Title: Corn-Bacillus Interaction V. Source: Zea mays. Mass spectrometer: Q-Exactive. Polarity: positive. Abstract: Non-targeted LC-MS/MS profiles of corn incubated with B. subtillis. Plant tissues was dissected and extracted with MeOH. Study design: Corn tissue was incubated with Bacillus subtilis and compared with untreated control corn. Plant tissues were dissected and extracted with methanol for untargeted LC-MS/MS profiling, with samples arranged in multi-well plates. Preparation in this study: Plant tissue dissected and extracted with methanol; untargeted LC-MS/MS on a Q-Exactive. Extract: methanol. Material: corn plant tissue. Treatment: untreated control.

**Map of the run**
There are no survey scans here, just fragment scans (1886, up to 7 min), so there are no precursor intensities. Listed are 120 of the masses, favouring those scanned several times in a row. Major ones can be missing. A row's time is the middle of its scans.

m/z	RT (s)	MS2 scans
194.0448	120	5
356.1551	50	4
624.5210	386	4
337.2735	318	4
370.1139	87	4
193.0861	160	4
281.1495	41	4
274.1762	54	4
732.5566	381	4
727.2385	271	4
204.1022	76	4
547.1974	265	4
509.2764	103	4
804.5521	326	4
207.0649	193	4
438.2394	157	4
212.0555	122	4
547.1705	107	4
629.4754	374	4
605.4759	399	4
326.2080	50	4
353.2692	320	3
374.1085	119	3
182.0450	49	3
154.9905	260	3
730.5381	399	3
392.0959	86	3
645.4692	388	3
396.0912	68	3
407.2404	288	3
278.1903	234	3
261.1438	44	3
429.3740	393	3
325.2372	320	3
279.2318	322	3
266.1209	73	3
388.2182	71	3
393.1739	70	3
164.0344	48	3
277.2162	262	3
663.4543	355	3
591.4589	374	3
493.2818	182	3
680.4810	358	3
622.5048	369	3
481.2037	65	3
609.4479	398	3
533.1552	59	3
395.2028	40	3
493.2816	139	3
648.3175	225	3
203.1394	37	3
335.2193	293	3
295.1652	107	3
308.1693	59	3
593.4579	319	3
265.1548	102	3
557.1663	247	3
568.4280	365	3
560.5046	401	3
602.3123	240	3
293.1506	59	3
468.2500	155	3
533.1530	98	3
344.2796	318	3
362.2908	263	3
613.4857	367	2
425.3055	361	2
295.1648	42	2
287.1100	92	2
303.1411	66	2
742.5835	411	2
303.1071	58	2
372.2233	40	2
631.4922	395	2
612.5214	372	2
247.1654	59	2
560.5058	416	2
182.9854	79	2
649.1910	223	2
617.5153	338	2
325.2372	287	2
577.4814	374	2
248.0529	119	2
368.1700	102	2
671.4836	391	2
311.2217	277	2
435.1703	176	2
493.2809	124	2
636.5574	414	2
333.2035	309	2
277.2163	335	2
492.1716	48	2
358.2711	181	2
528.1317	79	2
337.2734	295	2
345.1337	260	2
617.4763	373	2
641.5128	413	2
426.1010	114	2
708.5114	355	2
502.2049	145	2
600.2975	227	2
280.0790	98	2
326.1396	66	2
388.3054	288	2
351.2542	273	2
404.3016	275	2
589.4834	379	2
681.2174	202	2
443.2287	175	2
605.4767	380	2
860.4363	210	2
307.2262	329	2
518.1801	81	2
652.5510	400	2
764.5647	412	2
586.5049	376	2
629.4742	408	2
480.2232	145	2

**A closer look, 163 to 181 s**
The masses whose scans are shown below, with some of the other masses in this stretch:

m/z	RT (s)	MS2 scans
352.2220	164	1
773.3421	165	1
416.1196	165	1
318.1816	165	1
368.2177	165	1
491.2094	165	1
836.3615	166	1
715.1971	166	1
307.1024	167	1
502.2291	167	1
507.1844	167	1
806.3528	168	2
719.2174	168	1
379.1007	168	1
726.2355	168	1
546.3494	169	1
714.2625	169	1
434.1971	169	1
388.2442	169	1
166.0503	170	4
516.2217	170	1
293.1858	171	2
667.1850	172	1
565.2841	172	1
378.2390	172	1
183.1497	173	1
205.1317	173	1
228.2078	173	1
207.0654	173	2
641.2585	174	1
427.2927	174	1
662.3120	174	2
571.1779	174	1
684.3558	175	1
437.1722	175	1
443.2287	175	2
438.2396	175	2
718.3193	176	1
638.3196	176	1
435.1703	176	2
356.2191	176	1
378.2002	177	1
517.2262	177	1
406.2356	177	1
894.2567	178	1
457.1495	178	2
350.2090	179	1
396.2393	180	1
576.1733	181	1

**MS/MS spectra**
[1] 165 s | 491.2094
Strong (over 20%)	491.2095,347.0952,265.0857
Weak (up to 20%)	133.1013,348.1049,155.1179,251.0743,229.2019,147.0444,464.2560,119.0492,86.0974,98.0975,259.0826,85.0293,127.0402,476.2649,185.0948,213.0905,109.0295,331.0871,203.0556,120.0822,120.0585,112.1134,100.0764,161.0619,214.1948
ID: Tentatively Nonioside C, CCCCCCCC(=O)OC1OC(COC2OC(CO)C(O)C(O)C2O)C(O)C(O)C1O or a related isomer (C20H36O12, [M+Na]+).
Peak assignments: 85.0293: C4H5O2+; 119.0492: C8H7O+; 133.1013: C10H13+; 147.0444: C9H7O2+; 251.0743: C7H16NaO8+; 259.0826: C11H15O7+; 265.0857: C17H13O3+; 347.0952: C12H20NaO10+; 491.2095: precursor

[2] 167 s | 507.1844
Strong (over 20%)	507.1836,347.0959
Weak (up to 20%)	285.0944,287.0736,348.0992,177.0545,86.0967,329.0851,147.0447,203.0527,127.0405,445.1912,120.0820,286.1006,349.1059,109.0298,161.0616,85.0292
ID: Comes out with scan 1, and together they fit one molecule, C20H36O12, as [M+Na]+ there and [M+K]+ here. Going by this scan only: Tentative composition C23H32NaO11+.
Peak assignments: 147.0447: C9H7O2+; 177.0545: C10H9O3+; 203.0527: C6H12NaO6+; 285.0944: C11H18NaO7+; 287.0736: C10H16NaO8+; 507.1836: precursor

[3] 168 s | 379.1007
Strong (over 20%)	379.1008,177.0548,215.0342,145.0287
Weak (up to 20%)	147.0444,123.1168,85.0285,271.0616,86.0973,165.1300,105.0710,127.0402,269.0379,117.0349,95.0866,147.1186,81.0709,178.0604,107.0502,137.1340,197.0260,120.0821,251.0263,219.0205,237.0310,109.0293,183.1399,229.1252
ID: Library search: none. No formula scored well. Fragments with one fitting formula: 123.1168 C9H15+, 109.0293 C6H5O2+, 107.0502 C7H7O+, 95.0866 C7H11+, 86.0973 C5H12N+, 85.0285 C4H5O2+, 81.0709 C6H9+.

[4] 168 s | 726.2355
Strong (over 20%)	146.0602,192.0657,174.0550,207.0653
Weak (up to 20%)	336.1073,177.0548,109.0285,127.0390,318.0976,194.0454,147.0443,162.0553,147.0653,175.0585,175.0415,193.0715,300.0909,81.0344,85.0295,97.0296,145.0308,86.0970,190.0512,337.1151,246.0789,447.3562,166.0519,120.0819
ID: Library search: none. Formula candidates: C40H40NO10S+ 0.13.

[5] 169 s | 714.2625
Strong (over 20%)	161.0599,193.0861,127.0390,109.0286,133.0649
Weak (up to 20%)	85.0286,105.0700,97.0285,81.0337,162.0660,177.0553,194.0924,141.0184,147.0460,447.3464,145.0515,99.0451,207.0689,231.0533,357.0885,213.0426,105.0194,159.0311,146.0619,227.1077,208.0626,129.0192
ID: Ion C32H44NO17+, likely [M+NH4]+ of C32H40O17; structure open. This ion alone may not settle the call.
Peak assignments: 81.0337: C5H5O+; 85.0286: C4H5O2+; 97.0285: C5H5O2+; 99.0451: C5H7O2+; 105.0700: C8H9+; 109.0286: C6H5O2+; 127.0390: C6H7O3+; 133.0649: C9H9O+; 141.0184: C6H5O4+; 161.0599: C10H9O2+; 177.0553: C10H9O3+; 193.0861: C11H13O3+

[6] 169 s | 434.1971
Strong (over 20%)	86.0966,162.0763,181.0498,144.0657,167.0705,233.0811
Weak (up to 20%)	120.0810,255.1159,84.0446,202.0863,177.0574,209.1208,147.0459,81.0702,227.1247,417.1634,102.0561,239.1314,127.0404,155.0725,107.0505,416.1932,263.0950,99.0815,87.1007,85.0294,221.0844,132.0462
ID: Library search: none. Formula candidates: C26H28NO5+ 0.65. The first would be C26H27NO5 as [M+H]+. Under C26H28NO5+: peaks explained: 255.1159 C20H15+, 233.0811 C13H13O4+, 202.0863 C12H12NO2+, 181.0498 C9H9O4+, 167.0705 C9H11O3+, 162.0763 C6H12NO4+, 144.0657 C6H10NO3+, 120.0810 C8H10N+, 86.0966 C5H12N+, 85.0294 C4H5O2+, 84.0446 C4H6NO+, 81.0702 C6H9+.

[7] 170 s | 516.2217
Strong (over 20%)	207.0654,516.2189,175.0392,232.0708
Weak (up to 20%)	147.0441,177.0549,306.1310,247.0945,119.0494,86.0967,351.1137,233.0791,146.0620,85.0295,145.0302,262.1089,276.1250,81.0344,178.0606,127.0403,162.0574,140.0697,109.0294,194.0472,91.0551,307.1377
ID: Tentatively COc1cc(C(NCCO)C(CO)Oc2c(OC)cc(C=CCO)cc2OC)cc(OC)c1OC (C25H35NO9, [M+Na]+).
Peak assignments: 81.0344: C5H5O+; 86.0967: C5H12N+; 119.0494: C8H7O+; 147.0441: C9H7O2+; 175.0392: C10H7O3+; 177.0549: C10H9O3+; 207.0654: C11H11O4+; 232.0708: C11H13NaO4+•; 233.0791: C11H14NaO4+; 247.0945: C12H16NaO4+; 262.1089: C14H16NO4+; 306.1310: C14H21NNaO5+; 516.2189: precursor
Chance of each structure for C25H35NO9 [M+Na]+: COc1cc(C(NCCO)C(CO)Oc2c(OC)cc(C=CCO)cc2OC)cc(OC)c1OC: 70%; not listed: 30%

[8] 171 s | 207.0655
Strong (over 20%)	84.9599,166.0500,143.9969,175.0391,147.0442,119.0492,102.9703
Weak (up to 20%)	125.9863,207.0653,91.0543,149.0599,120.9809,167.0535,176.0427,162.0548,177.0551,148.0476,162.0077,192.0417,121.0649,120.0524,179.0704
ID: Likely calcium adduct ion: CaC5H15N2O4+.

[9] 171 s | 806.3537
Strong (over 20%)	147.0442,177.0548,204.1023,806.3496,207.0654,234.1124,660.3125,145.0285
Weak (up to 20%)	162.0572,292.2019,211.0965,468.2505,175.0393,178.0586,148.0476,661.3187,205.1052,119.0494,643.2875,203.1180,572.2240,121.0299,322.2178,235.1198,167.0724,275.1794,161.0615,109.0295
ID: Ion C42H52N3O13+, likely [M+H]+ of C42H51N3O13; structure open.
Peak assignments: 119.0494: C8H7O+; 145.0285: C9H5O2+; 147.0442: C9H7O2+; 175.0393: C10H7O3+; 177.0548: C10H9O3+; 203.1180: C12H15N2O+; 204.1023: C12H14NO2+; 207.0654: C11H11O4+; 211.0965: C11H15O4+; 234.1124: C13H16NO3+; 275.1794: C21H23+; 292.2019: C16H26N3O2+; 322.2178: C22H28NO+; 468.2505: C26H34N3O5+; 572.2240: C28H34N3O10+; 660.3125: C33H46N3O11+; 806.3496: precursor

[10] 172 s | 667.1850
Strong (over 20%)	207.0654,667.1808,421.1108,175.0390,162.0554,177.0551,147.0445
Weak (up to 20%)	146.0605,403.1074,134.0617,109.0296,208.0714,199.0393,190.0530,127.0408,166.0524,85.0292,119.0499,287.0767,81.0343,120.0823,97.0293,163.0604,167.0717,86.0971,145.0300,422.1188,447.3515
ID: Ion C28H36NaO17+, likely [M+Na]+ of C28H36O17; structure open. Class: Carboxylic acids and derivatives.
Peak assignments: 81.0343: C5H5O+; 85.0292: C4H5O2+; 97.0293: C5H5O2+; 119.0499: C8H7O+; 147.0445: C9H7O2+; 175.0390: C10H7O3+; 177.0551: C10H9O3+; 199.0393: C12H7O3+; 207.0654: C11H11O4+; 287.0767: C12H15O8+; 667.1808: precursor
Chance of each structure for C28H36O17 [M+Na]+: COc1cc(C=CC(=O)OC2C(O)C(CO)OC2(COC(C)=O)OC2OC(COC(C)=O)C(O)C(O)C2OC(C)=O)ccc1O: 10%; not listed: 90%

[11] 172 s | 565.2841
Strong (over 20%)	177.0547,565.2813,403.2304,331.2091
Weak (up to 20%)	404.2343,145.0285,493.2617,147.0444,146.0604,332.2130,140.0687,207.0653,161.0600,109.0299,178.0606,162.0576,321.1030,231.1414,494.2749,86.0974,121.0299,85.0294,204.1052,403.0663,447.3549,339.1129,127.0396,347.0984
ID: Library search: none. No formula scored well. Losses from the precursor: C6H10O5 to 403.2304. Fragments with one fitting formula: 86.0974 C5H12N+.

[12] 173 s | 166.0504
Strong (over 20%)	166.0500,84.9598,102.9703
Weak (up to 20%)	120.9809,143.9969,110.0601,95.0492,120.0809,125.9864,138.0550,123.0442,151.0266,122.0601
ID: Likely calcium adduct ion: CaC2H12N3O3+.

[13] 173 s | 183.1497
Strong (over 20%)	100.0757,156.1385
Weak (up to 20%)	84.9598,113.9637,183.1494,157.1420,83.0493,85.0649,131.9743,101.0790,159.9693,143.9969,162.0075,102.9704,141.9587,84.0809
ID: Ion C10H19N2O+, likely [M+H]+ of C10H18N2O; structure open. A better scan would help confirm this.
Peak assignments: 83.0493: C5H7O+; 85.0649: C5H9O+; 100.0757: C5H10NO+; 156.1385: C9H18NO+; 183.1494: precursor

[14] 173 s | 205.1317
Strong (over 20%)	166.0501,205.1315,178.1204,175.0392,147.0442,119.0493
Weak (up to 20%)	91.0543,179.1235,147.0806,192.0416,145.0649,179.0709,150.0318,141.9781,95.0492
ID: Elutes with scan 13, and together they fit one molecule, C10H18N2O, as [M+H]+ there and [M+Na]+ here. That would make the ion C10H18N2NaO+.

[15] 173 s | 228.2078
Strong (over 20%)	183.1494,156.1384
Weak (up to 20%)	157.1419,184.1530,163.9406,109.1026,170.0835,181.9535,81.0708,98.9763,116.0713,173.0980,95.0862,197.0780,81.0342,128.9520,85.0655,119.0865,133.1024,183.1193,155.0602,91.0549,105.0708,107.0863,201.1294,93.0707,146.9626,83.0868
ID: Tentative composition C12H26N3O+. A better scan would help confirm this.
Peak assignments: 81.0708: C6H9+; 95.0862: C7H11+; 156.1384: C9H18NO+; 183.1494: C10H19N2O+

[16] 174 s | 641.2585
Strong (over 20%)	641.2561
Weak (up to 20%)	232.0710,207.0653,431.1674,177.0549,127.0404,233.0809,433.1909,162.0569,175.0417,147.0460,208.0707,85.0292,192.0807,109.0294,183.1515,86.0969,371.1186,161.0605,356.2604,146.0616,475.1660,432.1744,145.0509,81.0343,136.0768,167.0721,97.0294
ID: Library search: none. No formula scored well. Fragments with one fitting formula: 109.0294 C6H5O2+, 97.0294 C5H5O2+, 86.0969 C5H12N+, 85.0292 C4H5O2+, 81.0343 C5H5O+.

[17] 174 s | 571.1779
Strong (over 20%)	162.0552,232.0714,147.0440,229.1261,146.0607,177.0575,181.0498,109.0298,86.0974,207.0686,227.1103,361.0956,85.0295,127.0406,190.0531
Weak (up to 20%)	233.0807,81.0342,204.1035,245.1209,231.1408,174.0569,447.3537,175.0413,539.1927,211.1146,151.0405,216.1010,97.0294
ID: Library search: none. No formula scored well. Fragments with one fitting formula: 97.0294 C5H5O2+, 86.0974 C5H12N+, 81.0342 C5H5O+.

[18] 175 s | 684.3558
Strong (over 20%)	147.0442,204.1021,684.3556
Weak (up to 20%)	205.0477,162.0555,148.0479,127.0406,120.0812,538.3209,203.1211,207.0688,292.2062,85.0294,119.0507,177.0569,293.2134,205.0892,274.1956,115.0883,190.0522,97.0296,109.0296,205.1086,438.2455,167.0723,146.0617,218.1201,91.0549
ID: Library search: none. No formula scored well. Fragments with one fitting formula: 120.0812 C8H10N+, 85.0294 C4H5O2+.

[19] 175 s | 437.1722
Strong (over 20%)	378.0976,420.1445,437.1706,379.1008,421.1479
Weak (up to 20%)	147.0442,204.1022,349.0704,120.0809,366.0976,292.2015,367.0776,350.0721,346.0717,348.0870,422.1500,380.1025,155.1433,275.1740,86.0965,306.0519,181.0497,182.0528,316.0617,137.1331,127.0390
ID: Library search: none. Formula candidates: C24H25N2O6+ 0.62; C22H27ClN4NaO2+ 0.29; C19H30N2NaO6S+ 0.09. Under C24H25N2O6+: peaks explained: 420.1445 C24H22NO6+, 378.0976 C21H16NO6+, 366.0976 C20H16NO6+, 349.0704 C20H13O6+, 204.1022 C12H14NO2+, 147.0442 C9H7O2+, 120.0809 C8H10N+. Losses from the precursor: NH3 to 420.1445, C3H9N to 378.0976.

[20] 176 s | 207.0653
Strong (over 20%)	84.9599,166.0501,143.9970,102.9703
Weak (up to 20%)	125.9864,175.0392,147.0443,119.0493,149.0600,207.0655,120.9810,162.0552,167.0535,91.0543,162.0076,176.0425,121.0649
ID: Likely calcium adduct ion: CaC5H15N2O4+.

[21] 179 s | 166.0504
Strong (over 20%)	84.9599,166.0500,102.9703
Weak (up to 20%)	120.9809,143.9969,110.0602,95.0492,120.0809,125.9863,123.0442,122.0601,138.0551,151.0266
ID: Likely calcium adduct ion: CaC2H12N3O3+.

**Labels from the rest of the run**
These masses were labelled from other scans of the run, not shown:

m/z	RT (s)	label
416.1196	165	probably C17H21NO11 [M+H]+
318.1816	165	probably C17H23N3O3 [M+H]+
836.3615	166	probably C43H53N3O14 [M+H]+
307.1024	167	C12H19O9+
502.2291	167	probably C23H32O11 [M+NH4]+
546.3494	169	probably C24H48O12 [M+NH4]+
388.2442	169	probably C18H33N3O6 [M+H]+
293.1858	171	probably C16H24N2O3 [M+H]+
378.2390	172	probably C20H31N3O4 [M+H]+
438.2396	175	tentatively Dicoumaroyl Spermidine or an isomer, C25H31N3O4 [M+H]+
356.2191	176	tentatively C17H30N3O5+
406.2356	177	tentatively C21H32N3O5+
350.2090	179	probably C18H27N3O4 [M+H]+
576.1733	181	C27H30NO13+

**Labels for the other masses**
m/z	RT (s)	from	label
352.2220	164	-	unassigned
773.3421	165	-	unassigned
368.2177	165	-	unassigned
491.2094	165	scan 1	tentatively Nonioside C or an isomer, C20H36O12 [M+Na]+
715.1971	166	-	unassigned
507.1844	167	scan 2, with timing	tentatively C23H32NaO11+, though it may just be [M+K]+ of the molecule that gives 491.2094 (tentatively Nonioside C or an isomer)
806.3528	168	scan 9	probably C42H51N3O13 [M+H]+
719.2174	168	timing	probably [M+Na]+ of the molecule that gives 714.2625 (C32H40O17)
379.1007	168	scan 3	unassigned
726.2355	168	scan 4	unassigned
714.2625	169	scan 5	probably C32H40O17 [M+NH4]+
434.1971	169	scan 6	unassigned
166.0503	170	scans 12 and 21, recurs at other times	probably a calcium adduct ion (perhaps background, or a peak's tail)
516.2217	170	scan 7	tentatively COc1cc(C(NCCO)C(CO)Oc2c(OC)cc(C=CCO)cc2OC)cc(OC)c1OC, C25H35NO9 [M+Na]+
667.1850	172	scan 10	probably C28H36O17 [M+Na]+
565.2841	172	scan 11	unassigned
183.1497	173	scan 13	probably C10H18N2O [M+H]+
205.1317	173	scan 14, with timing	probably [M+Na]+ of the molecule that gives 183.1497 (C10H18N2O)
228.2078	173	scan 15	tentatively C12H26N3O+
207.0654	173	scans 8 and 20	probably a calcium adduct ion
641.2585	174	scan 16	unassigned
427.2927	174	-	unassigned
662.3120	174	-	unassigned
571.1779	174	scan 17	unassigned
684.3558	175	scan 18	unassigned
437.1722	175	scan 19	unassigned
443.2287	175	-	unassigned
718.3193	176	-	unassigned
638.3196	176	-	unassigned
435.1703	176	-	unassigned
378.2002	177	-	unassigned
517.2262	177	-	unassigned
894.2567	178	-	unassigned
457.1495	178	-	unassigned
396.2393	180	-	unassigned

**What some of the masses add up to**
- At 169 s, 2 masses probably come from one molecule, C32H40O17: 714.2625 [M+NH4]+ and 719.2174 [M+Na]+.
- At 173 s, 2 masses probably come from one molecule, C10H18N2O: 183.1497 [M+H]+ and 205.1317 [M+Na]+.